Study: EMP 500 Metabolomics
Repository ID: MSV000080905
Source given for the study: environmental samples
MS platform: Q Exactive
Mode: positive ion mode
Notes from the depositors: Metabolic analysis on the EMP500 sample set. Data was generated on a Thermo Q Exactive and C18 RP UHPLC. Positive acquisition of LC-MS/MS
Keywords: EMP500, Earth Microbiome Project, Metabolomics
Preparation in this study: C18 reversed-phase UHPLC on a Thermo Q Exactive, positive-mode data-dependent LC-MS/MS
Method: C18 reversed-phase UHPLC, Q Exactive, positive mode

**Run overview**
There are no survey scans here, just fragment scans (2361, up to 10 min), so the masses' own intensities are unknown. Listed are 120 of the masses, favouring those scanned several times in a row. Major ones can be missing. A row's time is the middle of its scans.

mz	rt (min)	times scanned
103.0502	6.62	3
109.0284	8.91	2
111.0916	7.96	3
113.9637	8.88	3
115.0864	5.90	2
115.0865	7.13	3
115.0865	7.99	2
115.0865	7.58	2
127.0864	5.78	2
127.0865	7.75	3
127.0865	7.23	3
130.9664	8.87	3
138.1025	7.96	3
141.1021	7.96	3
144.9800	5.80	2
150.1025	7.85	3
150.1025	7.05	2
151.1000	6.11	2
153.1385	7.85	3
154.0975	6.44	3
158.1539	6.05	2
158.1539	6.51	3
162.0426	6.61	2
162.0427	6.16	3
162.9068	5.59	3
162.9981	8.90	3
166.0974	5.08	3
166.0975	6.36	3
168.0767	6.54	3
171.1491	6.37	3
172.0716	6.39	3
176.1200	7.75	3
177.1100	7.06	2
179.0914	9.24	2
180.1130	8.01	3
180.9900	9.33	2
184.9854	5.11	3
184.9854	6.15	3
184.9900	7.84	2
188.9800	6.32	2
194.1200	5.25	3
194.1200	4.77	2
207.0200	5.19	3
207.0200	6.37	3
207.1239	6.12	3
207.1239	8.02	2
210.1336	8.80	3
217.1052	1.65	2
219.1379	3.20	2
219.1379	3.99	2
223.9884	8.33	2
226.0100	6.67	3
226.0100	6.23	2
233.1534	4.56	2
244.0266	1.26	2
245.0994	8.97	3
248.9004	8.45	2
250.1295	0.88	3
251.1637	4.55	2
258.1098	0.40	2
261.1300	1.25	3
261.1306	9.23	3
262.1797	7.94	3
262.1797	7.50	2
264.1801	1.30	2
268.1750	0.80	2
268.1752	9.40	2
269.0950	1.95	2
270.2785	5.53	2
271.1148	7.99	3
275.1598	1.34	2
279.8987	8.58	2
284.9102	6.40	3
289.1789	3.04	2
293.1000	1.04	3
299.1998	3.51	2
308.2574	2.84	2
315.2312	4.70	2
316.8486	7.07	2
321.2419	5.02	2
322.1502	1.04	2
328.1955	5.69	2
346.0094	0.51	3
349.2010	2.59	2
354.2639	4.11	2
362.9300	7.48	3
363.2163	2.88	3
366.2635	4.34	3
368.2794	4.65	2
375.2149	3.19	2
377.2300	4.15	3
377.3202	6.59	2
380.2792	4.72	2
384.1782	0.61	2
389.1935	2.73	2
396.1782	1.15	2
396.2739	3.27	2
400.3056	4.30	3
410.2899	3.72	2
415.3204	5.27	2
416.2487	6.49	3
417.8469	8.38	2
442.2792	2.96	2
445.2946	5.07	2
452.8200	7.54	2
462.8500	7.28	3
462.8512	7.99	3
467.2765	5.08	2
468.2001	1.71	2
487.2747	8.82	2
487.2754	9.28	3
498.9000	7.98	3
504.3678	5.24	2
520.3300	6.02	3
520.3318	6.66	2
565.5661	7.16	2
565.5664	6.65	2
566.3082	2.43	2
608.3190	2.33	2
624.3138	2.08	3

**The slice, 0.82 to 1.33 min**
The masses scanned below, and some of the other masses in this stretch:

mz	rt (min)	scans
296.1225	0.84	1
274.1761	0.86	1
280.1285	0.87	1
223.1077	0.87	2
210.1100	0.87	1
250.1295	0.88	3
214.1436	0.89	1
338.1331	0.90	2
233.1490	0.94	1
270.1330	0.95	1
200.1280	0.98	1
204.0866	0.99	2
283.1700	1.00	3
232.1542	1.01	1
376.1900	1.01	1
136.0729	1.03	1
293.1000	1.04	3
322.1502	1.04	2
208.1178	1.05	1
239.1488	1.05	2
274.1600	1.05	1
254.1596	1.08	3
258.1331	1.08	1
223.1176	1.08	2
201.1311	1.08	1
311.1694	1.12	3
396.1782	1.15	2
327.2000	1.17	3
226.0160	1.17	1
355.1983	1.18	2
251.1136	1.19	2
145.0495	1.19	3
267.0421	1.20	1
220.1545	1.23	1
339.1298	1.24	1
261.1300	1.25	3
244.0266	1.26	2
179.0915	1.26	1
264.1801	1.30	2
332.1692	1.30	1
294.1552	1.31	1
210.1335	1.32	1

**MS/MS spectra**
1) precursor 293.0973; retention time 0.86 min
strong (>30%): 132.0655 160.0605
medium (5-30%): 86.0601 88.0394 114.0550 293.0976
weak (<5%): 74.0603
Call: [M+H]+ of EDTA (C10H16N2O8); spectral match. O=C(O)CN(CCN(CC(=O)O)CC(=O)O)CC(=O)O Isomers are not excluded.

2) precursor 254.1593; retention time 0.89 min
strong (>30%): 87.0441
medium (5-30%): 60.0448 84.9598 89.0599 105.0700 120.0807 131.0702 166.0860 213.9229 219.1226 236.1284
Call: Fragments: 219.1226 C10H19O5+, 166.0860 C9H12NO2+, 131.0702 C6H11O3+, 87.0441 C4H7O2+. Likely formula C10H20O6 ([M+NH4]+, ion C10H24NO6+).
Possible structures for C10H20O6 [M+NH4]+ (probability): O=CCOCCOCCOCCOCCO (15%); 2-[2-[2-(2-hydroxyethoxy)ethoxy]ethoxy]ethyl acetate, CC(=O)OCCOCCOCCOCCO (in silico) (3%); none of these (82%)

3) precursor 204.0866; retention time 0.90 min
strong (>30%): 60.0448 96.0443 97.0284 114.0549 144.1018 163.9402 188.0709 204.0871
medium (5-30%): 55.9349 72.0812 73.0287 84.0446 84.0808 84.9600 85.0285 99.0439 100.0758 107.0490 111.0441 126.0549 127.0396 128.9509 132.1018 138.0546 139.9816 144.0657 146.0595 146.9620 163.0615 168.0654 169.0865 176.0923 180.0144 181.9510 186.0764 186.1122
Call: Assigned product ions: 114.0549 C5H8NO2+, 97.0284 C5H5O2+, 60.0448 C2H6NO+. The ion is C8H14NO5+.
Possible structures (probability): CC(=O)NC1C(O)C(O)OC(CO)C1O as [M+H-H2O]+ (7%); CC(=O)NC1C(O)C2COC(O2)C1O as [M+H]+ (6%); none of these (87%)

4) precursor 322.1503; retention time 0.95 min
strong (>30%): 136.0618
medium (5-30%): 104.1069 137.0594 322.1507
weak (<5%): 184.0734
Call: Fragment formulas: 137.0594 C8H9O2+, 136.0618 C5H6N5+. Likely formula C14H19N5O4 ([M+H]+, ion C14H20N5O4+).
Possible structures for C14H19N5O4 [M+H]+ (probability): famciclovir, CC(=O)OCC(CCn1cnc2c[nH]c(=N)nc21)COC(C)=O (22%); CC(C)C(=O)Nc1ncnc2c1ncn2C1CC(O)C(CO)O1 (5%); CCCC(=O)Nc1ncnc2c1ncn2C1CC(O)C(CO)O1 (in silico) (3%); none of these (70%)

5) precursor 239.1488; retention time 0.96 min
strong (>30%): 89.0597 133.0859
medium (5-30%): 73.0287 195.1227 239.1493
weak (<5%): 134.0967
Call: Assigned product ions: 133.0859 C6H13O3+, 89.0597 C4H9O2+. Likely pentaethylene glycol, OCCOCCOCCOCCOCCO (C10H22O6, [M+H]+).
Possible structures for C10H22O6 [M+H]+ (probability): pentaethylene glycol, OCCOCCOCCOCCOCCO (86%); none of these (14%)

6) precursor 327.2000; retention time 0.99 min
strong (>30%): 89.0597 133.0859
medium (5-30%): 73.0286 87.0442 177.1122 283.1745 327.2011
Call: Likely heptaethylene glycol, OCCOCCOCCOCCOCCOCCOCCO (C14H30O8, [M+H]+).
Possible structures for C14H30O8 [M+H]+ (probability): heptaethylene glycol, OCCOCCOCCOCCOCCOCCOCCO (74%); none of these (26%)

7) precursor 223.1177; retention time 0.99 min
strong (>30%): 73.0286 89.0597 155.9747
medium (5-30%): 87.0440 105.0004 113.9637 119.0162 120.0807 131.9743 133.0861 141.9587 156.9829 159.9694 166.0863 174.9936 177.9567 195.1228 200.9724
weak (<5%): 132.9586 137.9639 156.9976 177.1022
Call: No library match. Formula: undetermined. Fragments with one fitting formula: 133.0861 C6H13O3+, 120.0807 C8H10N+, 89.0597 C4H9O2+, 87.0440 C4H7O2+, 73.0286 C3H5O2+. Commonly read as 120.0807 (phenylalanine immonium), 89.0597 (polyethylene glycol unit), though other structures fit.

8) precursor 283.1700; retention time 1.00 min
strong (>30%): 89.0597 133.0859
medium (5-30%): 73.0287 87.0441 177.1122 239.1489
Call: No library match. Formula: undetermined. Fragments with one fitting formula: 89.0597 C4H9O2+, 87.0441 C4H7O2+, 73.0287 C3H5O2+. Commonly read as 89.0597 (polyethylene glycol unit), though other structures fit.

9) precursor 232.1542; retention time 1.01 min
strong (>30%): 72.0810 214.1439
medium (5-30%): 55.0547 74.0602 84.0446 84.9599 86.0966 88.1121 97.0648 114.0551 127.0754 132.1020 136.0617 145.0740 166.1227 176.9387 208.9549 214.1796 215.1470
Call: The ion is C11H22NO4+.

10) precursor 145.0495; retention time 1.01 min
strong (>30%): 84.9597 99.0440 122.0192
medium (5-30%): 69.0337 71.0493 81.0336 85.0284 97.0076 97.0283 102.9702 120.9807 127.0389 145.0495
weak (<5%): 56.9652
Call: Assigned product ions: 127.0389 C6H7O3+, 99.0440 C5H7O2+, 71.0493 C4H7O+. Tentative composition C6H9O4+. Much of the strong signal is not assigned to this ion.

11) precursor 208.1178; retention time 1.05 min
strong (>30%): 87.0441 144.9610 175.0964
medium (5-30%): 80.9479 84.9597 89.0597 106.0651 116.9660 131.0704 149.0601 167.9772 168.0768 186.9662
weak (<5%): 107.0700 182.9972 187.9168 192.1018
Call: Tentative composition C8H18NO5+.

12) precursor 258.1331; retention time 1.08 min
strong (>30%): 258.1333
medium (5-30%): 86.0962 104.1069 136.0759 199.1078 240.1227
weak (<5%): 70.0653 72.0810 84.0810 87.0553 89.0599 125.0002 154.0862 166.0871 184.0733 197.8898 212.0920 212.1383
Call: Tentative composition C12H20NO5+. Another ion of the same compound would help confirm this.

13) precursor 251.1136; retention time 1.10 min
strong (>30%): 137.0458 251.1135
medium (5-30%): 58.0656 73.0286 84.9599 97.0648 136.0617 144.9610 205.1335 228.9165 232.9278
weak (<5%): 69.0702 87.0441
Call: Likely formula C11H14N4O3 ([M+H]+, ion C11H15N4O3+).

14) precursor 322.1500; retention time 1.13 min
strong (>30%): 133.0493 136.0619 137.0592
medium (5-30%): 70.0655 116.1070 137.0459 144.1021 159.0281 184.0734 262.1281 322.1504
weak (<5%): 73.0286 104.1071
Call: Fragment formulas: 144.1021 C7H14NO2+, 137.0592 C8H9O2+, 137.0459 C5H5N4O+, 136.0619 C5H6N5+, 133.0493 C5H9O4+, 116.1070 C6H14NO+. Tentatively famciclovir, CC(=O)OCC(CCn1cnc2c[nH]c(=N)nc21)COC(C)=O or a related isomer (C14H19N5O4, [M+H]+).
Possible structures for C14H19N5O4 [M+H]+ (probability): famciclovir, CC(=O)OCC(CCn1cnc2c[nH]c(=N)nc21)COC(C)=O (48%); CC(C)C(=O)Nc1ncnc2c1ncn2C1CC(O)C(CO)O1 (4%); none of these (48%)

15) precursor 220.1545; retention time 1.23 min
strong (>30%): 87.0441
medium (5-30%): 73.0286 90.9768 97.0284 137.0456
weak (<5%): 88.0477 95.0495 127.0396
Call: Likely formula C10H18O4 ([M+NH4]+, ion C10H22NO4+).

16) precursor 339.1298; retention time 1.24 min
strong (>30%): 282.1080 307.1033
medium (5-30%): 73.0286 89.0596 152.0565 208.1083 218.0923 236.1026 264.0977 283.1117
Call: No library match. Candidate ion formulas, none certain: C14H19N4O6+ 0.24. Precursor loses CH4O to 307.1033. Fragments with one fitting formula: 89.0596 C4H9O2+, 73.0286 C3H5O2+.

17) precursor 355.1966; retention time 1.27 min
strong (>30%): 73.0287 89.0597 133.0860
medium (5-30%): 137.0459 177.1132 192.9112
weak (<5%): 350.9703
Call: Fragments: 133.0860 C6H13O3+, 89.0597 C4H9O2+, 73.0287 C3H5O2+. Likely formula C15H30O9 ([M+H]+, ion C15H31O9+).
Possible structures for C15H30O9 [M+H]+ (probability): O=COCCOCCOCCOCCOCCOCCOCCO (in silico) (22%); none of these (78%)

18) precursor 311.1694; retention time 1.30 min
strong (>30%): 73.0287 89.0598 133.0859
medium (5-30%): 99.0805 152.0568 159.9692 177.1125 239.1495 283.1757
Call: Likely formula C13H26O8 ([M+H]+, ion C13H27O8+).
Possible structures for C13H26O8 [M+H]+ (probability): O=COCCOCCOCCOCCOCCOCCO (57%); O=C(O)CCOCCOCCOCCOCCOCCO (3%); none of these (40%)

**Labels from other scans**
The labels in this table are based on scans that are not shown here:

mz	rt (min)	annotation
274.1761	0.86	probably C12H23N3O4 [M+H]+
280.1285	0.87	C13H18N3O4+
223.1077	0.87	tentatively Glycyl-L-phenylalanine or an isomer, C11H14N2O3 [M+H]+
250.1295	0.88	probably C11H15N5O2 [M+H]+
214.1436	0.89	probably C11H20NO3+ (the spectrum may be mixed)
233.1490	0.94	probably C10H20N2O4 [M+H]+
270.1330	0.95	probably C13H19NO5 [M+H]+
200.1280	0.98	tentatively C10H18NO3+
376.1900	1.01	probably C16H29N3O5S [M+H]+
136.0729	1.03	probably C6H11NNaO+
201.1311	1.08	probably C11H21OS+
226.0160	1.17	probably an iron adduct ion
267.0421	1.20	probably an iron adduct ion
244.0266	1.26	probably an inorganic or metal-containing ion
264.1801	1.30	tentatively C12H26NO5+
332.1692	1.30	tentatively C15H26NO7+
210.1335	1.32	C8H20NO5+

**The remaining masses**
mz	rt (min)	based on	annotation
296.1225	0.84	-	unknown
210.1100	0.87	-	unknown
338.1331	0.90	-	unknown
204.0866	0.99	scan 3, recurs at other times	C8H14NO5+ (perhaps background, or a peak's tail)
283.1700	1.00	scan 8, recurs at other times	unknown (perhaps background, or a peak's tail)
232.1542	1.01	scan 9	C11H22NO4+
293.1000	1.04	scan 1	putatively EDTA, C10H16N2O8 [M+H]+, usually a lab contaminant
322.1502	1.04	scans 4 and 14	tentatively famciclovir or an isomer, C14H19N5O4 [M+H]+
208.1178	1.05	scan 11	tentatively C8H18NO5+
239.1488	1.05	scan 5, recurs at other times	likely pentaethylene glycol, C10H22O6 [M+H]+, usually a lab contaminant (perhaps background, or a peak's tail)
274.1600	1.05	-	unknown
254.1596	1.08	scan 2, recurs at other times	probably C10H20O6 [M+NH4]+ (perhaps background, or a peak's tail)
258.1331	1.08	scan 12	tentatively C12H20NO5+
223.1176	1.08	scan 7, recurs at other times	unknown (perhaps background, or a peak's tail)
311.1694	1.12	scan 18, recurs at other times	probably C13H26O8 [M+H]+ (perhaps background, or a peak's tail)
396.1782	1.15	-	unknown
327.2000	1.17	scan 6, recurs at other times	likely heptaethylene glycol, C14H30O8 [M+H]+, usually a lab contaminant (perhaps background, or a peak's tail)
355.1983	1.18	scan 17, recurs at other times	probably C15H30O9 [M+H]+ (perhaps background, or a peak's tail)
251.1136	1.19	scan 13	probably C11H14N4O3 [M+H]+
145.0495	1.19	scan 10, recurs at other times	tentatively C6H9O4+ (the spectrum may be mixed) (perhaps background, or a peak's tail)
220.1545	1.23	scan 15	probably C10H18O4 [M+NH4]+
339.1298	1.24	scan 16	unknown
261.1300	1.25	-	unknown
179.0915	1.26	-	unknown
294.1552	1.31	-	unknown